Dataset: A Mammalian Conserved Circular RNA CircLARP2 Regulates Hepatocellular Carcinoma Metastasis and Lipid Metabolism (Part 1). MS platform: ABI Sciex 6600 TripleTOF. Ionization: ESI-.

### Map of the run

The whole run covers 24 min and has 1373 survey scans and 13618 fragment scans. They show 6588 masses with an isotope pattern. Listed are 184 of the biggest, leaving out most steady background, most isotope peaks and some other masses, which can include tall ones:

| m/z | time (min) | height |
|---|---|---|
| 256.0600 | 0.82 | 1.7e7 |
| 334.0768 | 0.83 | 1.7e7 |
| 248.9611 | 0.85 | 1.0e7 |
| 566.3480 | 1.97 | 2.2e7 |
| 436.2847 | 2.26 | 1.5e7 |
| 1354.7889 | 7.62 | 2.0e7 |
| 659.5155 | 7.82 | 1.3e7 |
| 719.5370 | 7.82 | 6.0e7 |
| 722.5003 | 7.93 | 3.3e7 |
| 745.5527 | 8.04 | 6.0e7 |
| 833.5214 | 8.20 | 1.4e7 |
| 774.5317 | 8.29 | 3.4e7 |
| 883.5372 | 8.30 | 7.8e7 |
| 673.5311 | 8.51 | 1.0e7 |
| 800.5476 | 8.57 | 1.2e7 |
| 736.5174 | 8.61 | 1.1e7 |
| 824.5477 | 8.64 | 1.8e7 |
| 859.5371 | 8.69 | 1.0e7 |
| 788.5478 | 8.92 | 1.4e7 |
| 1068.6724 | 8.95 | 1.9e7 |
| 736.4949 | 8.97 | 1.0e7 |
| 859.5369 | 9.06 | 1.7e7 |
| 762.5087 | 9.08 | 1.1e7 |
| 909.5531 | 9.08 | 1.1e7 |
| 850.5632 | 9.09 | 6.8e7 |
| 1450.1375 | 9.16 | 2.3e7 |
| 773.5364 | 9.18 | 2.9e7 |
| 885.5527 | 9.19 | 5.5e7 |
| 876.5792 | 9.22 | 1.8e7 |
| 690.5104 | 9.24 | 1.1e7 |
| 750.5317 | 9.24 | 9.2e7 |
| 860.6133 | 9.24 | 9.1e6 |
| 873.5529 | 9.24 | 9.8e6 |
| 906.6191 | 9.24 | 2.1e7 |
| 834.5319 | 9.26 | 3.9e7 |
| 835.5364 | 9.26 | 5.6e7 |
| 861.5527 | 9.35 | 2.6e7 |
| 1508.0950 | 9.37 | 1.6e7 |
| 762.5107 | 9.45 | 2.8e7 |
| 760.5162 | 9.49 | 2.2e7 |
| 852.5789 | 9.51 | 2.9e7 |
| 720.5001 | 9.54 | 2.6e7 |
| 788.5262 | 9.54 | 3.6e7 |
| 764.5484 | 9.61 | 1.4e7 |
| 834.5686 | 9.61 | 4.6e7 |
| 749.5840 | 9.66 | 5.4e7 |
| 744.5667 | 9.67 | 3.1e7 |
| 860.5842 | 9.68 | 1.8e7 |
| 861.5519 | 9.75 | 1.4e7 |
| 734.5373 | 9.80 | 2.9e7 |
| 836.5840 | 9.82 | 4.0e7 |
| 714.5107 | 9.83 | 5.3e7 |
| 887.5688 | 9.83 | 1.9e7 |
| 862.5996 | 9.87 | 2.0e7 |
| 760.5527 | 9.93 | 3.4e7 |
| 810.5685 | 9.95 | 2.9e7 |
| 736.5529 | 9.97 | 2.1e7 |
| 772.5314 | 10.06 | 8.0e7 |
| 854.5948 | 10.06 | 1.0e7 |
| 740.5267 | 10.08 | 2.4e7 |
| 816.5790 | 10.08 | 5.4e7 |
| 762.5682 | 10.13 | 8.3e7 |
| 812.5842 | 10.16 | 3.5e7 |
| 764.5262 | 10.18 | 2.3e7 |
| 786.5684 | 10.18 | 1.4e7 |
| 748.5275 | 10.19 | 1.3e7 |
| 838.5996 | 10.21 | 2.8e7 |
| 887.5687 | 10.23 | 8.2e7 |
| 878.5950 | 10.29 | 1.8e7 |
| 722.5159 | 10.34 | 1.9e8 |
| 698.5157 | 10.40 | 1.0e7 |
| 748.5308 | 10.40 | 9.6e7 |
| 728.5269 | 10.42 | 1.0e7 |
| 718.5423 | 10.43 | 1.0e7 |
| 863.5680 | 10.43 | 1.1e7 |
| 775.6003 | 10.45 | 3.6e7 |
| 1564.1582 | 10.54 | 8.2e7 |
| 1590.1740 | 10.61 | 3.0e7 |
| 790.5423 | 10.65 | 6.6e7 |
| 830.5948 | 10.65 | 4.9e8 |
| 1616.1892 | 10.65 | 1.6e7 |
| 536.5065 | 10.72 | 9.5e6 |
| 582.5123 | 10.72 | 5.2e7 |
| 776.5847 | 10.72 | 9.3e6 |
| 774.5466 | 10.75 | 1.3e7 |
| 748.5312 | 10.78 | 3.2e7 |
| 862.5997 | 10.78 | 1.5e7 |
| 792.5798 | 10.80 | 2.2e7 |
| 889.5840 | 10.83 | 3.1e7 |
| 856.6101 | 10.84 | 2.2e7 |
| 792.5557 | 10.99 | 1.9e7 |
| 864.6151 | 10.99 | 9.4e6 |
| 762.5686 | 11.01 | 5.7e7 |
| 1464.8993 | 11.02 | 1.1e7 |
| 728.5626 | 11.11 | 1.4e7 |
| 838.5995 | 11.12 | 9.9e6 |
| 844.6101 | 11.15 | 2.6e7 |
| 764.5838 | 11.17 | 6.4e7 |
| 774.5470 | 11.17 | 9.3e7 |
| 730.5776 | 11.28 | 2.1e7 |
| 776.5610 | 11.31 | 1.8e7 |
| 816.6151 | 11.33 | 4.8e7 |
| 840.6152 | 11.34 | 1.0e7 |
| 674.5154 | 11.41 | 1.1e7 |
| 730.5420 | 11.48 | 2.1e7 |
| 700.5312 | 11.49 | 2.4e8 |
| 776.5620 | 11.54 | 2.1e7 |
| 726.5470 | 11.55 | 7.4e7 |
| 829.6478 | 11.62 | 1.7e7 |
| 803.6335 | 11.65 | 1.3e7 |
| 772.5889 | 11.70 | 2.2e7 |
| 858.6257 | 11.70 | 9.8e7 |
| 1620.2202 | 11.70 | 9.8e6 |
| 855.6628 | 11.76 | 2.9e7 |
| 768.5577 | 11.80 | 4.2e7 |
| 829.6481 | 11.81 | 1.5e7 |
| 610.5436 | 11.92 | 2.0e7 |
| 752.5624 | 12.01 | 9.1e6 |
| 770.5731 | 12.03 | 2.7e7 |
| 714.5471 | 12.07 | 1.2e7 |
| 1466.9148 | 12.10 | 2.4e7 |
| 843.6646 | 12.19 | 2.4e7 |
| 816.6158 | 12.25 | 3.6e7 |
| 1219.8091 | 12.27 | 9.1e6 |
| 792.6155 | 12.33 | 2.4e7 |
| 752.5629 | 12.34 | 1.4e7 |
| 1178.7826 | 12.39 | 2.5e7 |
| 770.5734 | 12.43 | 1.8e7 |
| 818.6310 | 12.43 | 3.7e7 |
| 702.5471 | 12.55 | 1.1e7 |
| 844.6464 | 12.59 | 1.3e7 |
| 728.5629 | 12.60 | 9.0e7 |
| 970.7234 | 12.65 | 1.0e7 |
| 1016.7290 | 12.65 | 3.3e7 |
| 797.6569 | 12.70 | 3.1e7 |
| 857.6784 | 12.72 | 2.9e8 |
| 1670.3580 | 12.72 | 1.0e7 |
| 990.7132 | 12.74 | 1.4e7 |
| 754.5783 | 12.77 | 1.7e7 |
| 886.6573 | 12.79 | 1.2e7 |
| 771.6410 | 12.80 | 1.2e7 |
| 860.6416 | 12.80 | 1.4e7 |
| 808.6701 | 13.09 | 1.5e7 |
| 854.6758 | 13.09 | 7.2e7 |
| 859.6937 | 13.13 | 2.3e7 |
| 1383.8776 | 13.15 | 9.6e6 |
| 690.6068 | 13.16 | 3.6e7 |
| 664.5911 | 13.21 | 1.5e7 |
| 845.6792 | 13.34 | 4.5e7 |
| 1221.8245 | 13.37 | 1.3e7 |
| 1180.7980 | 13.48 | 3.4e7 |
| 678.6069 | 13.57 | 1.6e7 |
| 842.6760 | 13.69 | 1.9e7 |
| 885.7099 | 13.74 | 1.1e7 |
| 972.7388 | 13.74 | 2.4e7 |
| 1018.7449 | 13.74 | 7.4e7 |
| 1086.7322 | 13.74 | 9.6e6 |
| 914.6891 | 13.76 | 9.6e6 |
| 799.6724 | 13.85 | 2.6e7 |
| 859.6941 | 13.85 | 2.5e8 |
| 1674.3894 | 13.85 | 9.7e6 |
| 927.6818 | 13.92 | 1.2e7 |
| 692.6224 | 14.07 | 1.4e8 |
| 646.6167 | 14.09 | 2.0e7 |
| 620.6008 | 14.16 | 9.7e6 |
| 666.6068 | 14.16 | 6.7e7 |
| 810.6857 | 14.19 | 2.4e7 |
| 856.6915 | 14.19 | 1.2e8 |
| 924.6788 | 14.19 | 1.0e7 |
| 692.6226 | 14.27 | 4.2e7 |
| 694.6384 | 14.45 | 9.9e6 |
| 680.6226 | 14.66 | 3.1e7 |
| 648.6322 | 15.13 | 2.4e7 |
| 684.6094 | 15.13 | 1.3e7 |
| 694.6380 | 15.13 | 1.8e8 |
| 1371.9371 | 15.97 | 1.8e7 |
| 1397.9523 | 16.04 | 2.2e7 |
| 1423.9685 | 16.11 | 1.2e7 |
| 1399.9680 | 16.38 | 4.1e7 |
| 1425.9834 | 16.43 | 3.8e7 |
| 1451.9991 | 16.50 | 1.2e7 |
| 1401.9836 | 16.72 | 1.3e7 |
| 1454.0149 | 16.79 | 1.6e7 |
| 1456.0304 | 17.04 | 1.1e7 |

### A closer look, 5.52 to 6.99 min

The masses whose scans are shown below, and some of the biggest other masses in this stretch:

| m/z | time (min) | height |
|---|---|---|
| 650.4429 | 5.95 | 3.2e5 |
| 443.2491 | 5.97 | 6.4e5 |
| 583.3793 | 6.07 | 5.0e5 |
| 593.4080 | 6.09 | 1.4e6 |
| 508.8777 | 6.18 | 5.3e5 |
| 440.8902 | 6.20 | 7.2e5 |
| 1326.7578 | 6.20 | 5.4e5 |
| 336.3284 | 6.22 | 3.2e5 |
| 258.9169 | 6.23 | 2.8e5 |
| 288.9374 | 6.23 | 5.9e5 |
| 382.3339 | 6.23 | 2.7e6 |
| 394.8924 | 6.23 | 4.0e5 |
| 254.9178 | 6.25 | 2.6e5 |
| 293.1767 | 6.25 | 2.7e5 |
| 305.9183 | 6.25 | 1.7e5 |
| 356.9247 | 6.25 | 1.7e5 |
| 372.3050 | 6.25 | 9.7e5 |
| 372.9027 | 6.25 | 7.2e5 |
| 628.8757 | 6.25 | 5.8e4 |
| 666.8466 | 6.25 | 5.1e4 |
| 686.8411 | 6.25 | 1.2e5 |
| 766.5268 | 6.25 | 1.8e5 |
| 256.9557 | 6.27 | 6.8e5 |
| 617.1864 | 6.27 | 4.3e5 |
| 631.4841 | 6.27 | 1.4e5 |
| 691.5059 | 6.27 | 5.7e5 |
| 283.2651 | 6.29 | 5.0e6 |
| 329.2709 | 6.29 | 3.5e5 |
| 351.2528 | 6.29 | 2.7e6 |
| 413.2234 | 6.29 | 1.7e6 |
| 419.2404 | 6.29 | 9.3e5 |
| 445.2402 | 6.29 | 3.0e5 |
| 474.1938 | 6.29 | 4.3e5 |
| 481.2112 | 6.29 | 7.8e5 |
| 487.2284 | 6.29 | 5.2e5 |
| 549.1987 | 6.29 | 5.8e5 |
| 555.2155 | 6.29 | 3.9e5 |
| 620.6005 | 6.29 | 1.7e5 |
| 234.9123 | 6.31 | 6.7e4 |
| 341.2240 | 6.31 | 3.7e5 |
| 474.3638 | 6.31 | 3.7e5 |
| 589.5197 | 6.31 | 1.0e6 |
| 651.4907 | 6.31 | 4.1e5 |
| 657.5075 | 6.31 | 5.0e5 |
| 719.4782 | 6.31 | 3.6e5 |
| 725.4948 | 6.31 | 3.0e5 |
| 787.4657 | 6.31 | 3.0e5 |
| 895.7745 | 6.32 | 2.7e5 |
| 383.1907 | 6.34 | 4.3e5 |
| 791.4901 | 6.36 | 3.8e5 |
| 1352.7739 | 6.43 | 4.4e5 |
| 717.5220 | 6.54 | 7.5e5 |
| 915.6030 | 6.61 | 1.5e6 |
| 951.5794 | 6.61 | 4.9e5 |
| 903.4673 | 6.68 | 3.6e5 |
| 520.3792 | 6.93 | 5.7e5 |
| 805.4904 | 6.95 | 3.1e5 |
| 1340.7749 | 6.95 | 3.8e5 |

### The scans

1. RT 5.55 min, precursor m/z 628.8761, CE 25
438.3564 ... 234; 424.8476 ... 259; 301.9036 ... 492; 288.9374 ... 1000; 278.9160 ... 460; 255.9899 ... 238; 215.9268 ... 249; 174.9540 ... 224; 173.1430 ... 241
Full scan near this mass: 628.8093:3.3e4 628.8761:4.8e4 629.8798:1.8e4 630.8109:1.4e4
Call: Likely inorganic or metal-containing ion. (p = 0.65)

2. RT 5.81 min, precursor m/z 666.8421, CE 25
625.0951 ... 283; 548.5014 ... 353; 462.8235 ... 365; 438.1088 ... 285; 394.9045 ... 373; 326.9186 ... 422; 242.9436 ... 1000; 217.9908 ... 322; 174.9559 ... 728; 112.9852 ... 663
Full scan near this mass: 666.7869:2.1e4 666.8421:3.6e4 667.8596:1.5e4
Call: Likely inorganic or metal-containing ion. (p = 0.80)

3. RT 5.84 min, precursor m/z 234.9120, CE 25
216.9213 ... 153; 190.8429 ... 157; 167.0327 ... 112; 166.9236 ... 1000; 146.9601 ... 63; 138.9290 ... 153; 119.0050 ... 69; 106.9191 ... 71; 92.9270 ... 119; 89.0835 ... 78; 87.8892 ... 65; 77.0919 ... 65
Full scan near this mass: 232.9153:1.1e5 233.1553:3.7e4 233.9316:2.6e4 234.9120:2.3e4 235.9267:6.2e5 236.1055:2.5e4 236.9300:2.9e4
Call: Likely inorganic or metal-containing ion. (p = 0.80)

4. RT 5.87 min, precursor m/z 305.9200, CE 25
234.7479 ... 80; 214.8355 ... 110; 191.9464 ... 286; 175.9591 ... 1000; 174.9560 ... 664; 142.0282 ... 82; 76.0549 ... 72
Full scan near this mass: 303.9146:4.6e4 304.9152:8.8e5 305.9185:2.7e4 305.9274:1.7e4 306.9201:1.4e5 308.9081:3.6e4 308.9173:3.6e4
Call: Likely inorganic or metal-containing ion. (p = 0.80)

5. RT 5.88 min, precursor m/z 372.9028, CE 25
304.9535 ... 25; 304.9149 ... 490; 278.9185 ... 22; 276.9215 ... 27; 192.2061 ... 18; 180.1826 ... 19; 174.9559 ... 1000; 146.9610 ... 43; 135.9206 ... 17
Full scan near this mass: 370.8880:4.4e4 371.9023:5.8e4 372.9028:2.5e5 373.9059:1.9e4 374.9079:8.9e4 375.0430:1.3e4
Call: Likely inorganic or metal-containing ion. (p = 0.80)

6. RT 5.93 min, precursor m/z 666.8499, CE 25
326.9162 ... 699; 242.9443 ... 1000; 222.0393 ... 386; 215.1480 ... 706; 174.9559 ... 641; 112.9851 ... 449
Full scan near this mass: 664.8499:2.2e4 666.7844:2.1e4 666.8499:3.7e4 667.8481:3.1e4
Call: Likely inorganic or metal-containing ion. (p = 0.80)

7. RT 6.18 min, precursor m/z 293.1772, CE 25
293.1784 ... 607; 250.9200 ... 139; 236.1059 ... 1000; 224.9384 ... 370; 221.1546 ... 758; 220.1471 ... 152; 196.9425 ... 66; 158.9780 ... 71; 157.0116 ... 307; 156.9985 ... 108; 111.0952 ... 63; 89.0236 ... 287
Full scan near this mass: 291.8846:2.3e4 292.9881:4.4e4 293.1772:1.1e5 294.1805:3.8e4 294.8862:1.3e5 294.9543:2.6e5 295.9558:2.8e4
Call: C17H25O4-; most likely C17H26O4 as [M-H]-. No structure assigned. (p = 0.94).
Peaks:
- m/z 220.1471 C14H20O2-•
- m/z 221.1546 C14H21O2-
- m/z 236.1059 C13H16O4-•
- m/z 293.1784 C17H25O4- (precursor)

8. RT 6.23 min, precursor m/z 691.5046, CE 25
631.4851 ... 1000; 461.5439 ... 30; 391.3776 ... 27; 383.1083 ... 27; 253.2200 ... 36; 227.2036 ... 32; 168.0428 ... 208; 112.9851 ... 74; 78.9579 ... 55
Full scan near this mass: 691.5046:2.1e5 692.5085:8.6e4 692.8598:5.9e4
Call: Fragments are those of a sphingomyelin. Mass fits SM 30:1;O2, C35H71N2O6P, as [M+HCOO]-.
Peaks:
- m/z 168.0428 C4H11NO4P-
- m/z 631.4851 C34H68N2O6P-

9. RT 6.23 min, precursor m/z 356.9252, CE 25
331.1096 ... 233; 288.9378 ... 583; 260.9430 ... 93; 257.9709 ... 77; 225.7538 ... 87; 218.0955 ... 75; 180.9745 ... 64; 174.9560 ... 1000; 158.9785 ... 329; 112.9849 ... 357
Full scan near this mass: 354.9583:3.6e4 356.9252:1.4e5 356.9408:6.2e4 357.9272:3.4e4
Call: Likely inorganic or metal-containing ion. (p = 0.80)

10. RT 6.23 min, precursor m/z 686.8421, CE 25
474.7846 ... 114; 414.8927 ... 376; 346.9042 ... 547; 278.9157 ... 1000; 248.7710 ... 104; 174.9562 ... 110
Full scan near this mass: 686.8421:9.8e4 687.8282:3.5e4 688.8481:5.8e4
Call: Likely inorganic or metal-containing ion. (p = 0.80)

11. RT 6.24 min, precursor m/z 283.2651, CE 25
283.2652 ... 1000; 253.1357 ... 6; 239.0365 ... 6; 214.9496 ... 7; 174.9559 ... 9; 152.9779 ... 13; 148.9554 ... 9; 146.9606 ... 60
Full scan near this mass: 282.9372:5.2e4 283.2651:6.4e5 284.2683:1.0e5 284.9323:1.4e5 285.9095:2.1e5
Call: Best ion formula, uncertain: C18H35O2-.

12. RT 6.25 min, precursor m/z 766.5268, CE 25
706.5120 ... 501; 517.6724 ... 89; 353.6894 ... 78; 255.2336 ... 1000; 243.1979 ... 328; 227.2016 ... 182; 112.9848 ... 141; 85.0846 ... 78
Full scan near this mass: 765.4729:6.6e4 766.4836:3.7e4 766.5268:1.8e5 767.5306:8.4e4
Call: Tentatively the lipid PC 30:0;O (C38H76NO9P, [M+HCOO]-). (p = 0.83).
Peaks:
- m/z 227.2016 C14H27O2-
- m/z 243.1979 C14H27O3-
- m/z 255.2336 C16H31O2-

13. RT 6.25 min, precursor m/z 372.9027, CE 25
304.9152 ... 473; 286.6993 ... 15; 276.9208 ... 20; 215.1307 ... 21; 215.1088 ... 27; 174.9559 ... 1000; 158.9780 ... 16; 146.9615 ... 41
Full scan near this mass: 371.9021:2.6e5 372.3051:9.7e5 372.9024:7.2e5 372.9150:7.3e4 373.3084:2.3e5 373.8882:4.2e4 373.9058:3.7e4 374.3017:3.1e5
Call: Likely inorganic or metal-containing ion. (p = 0.80)

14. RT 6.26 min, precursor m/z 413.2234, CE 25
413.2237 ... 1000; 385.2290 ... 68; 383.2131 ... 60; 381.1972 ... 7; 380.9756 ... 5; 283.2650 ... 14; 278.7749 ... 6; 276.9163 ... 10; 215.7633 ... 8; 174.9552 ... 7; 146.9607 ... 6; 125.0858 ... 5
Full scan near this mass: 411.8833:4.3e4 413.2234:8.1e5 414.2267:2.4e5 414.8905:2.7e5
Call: Precursor loses CO to 385.2290, CH2O to 383.2131, CH4O to 381.1972.

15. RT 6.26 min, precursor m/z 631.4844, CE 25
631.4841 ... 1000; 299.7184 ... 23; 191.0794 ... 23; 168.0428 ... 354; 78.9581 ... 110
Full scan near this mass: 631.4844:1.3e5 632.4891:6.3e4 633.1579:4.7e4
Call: Appears at about the same time as scan 8, which has this ion among its fragments, so it may be a piece broken off in the ion source. Without that clue: C34H68N2O6P-; most likely C34H69N2O6P as [M-H]-. No structure assigned. (p = 0.75).
Peaks:
- m/z 168.0428 C4H11NO4P-
- m/z 631.4841 C34H68N2O6P- (precursor)

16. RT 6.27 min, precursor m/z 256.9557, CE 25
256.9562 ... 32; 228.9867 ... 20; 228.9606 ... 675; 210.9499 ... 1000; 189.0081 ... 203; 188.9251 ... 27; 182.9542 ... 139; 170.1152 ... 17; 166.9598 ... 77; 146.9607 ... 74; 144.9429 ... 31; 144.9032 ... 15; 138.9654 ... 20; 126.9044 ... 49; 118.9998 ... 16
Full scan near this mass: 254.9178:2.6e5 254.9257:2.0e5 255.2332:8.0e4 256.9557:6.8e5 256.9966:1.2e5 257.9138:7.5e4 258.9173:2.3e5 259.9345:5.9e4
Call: Likely inorganic or metal-containing ion. (p = 0.80)

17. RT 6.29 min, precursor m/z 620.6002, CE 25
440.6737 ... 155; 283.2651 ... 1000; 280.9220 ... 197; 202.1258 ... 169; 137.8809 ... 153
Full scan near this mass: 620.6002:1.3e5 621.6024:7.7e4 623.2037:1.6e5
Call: Tentative formulas, best first: C40H78NO3- 0.26.

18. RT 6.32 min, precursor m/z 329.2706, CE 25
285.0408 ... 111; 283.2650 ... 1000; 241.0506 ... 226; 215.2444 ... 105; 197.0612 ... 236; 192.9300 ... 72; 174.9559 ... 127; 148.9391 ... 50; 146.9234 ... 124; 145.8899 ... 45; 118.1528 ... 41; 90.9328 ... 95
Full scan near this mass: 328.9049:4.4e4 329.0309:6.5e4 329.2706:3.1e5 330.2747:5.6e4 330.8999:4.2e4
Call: Composition C19H37O4-; not identified further. (p = 0.99). Likely class: Fatty Acyls.
Peaks:
- m/z 283.2650 C18H35O2-

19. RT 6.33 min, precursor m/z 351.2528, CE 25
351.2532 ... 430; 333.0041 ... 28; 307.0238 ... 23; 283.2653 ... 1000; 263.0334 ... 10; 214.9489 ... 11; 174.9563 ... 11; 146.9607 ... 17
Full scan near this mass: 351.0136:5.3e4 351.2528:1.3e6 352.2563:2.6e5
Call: Elutes with scan 11, and the two masses fit one molecule, C18H36O2, as [M-H]- there and [M-H+HCOONa]- here. That would make the ion C19H36NaO4-.
Peaks:
- m/z 283.2653 C18H35O2-
- m/z 351.2532 C19H36NaO4- (precursor)

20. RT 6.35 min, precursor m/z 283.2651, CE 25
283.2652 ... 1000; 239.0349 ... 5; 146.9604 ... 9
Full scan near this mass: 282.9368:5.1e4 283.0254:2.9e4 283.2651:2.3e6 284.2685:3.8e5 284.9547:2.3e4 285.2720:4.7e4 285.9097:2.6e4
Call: Composition C18H35O2-; not identified further. A better scan would help confirm this.

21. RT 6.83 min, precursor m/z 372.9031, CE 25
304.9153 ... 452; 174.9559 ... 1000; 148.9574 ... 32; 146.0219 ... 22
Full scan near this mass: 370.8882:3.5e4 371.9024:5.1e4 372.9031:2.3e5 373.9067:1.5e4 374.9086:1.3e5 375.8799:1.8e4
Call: Likely inorganic or metal-containing ion. (p = 0.65)

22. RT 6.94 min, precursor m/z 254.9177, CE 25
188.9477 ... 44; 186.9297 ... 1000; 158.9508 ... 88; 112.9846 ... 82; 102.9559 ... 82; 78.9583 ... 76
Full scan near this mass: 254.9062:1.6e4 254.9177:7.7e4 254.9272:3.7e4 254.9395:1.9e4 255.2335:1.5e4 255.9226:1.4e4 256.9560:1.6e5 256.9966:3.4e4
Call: Likely inorganic or metal-containing ion. (p = 0.80) The spectrum may be mixed.

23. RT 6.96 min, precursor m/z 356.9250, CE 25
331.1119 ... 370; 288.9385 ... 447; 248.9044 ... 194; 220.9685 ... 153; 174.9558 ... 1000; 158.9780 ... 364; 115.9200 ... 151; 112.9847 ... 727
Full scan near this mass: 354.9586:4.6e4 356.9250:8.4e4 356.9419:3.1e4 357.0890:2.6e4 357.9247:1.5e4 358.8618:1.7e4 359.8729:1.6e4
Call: Likely inorganic or metal-containing ion. (p = 0.80)

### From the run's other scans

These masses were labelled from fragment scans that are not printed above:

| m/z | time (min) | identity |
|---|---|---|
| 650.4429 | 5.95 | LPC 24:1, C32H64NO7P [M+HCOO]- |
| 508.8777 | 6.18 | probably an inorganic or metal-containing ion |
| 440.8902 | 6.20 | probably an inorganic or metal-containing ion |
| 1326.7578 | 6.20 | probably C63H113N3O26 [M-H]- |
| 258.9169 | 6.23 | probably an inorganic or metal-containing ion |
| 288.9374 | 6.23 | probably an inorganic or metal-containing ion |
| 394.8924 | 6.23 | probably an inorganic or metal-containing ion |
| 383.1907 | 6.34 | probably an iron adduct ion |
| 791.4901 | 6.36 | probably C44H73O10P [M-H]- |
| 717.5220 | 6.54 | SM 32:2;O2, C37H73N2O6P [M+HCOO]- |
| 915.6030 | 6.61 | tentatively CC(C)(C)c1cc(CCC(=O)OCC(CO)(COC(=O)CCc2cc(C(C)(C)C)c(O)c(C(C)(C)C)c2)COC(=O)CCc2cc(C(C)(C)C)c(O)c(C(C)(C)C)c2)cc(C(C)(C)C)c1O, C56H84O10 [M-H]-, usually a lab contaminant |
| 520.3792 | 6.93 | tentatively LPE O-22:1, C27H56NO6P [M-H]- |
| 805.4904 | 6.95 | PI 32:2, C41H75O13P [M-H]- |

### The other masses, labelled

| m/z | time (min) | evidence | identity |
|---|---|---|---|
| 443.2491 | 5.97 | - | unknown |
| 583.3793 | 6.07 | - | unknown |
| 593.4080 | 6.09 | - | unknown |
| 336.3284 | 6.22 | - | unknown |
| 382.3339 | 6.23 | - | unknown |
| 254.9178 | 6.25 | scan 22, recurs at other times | probably an inorganic or metal-containing ion (perhaps background, or a peak's tail) |
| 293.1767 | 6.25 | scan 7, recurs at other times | probably C17H26O4 [M-H]- (perhaps background, or a peak's tail) |
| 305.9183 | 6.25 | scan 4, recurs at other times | probably an inorganic or metal-containing ion (perhaps background, or a peak's tail) |
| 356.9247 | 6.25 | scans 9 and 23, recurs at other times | probably an inorganic or metal-containing ion (perhaps background, or a peak's tail) |
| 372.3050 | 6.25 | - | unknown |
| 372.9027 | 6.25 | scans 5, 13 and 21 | probably an inorganic or metal-containing ion |
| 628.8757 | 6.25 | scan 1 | probably an inorganic or metal-containing ion |
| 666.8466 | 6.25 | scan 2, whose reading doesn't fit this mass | unknown |
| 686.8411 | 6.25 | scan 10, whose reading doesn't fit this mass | unknown |
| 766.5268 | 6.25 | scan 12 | tentatively PC 30:0;O, C38H76NO9P [M+HCOO]- |
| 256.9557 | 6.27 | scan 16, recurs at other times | probably an inorganic or metal-containing ion (perhaps background, or a peak's tail) |
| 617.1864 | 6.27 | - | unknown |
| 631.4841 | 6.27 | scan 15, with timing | C34H68N2O6P-, probably an in-source fragment of the molecule that gives 691.5059 (SM 30:1;O2) |
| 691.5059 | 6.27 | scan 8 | SM 30:1;O2, C35H71N2O6P [M+HCOO]- |
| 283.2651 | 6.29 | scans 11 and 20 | tentatively C18H35O2-, which with 351.2528 and 589.5197 fits [M-H]- of C18H36O2 |
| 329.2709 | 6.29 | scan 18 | C19H37O4- |
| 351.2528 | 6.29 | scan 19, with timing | probably [M-H+HCOONa]- of the molecule that gives 283.2651 (tentatively C18H36O2) |
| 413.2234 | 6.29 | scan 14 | unknown |
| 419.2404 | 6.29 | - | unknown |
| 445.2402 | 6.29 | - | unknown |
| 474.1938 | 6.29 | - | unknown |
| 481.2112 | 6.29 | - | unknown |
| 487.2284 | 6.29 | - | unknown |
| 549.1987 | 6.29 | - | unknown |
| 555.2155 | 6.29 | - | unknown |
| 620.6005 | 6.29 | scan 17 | unknown |
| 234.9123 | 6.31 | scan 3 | probably an inorganic or metal-containing ion |
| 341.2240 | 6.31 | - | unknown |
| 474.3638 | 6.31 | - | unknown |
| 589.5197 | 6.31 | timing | probably [2M+Na-2H]- of the molecule that gives 283.2651 (tentatively C18H36O2) |
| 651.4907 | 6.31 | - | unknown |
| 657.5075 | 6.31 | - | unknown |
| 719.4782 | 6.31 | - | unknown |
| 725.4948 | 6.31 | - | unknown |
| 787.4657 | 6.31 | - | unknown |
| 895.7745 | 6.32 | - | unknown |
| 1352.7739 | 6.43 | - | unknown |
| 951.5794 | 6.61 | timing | probably [M+Cl]- of the molecule that gives 915.6030 (C56H84O10), usually a lab contaminant |
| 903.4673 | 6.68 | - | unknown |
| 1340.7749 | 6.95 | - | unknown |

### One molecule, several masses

- At 6.27 min, 2 masses probably come from one molecule, SM 30:1;O2 (C35H71N2O6P): 691.5059 [M+HCOO]- and 631.4841 fragment.
- At 6.29 min, 3 masses probably come from one molecule, C18H36O2: 283.2651 [M-H]-, 351.2528 [M-H+HCOONa]- and 589.5197 [2M+Na-2H]-.
- At 6.61 min, 2 masses probably come from one molecule, tentatively CC(C)(C)c1cc(CCC(=O)OCC(CO)(COC(=O)CCc2cc(C(C)(C)C)c(O)c(C(C)(C)C)c2)COC(=O)CCc2cc(C(C)(C)C)c(O)c(C(C)(C)C)c2)cc(C(C)(C)C)c1O (C56H84O10), usually a lab contaminant: 915.6030 [M-H]- and 951.5794 [M+Cl]-.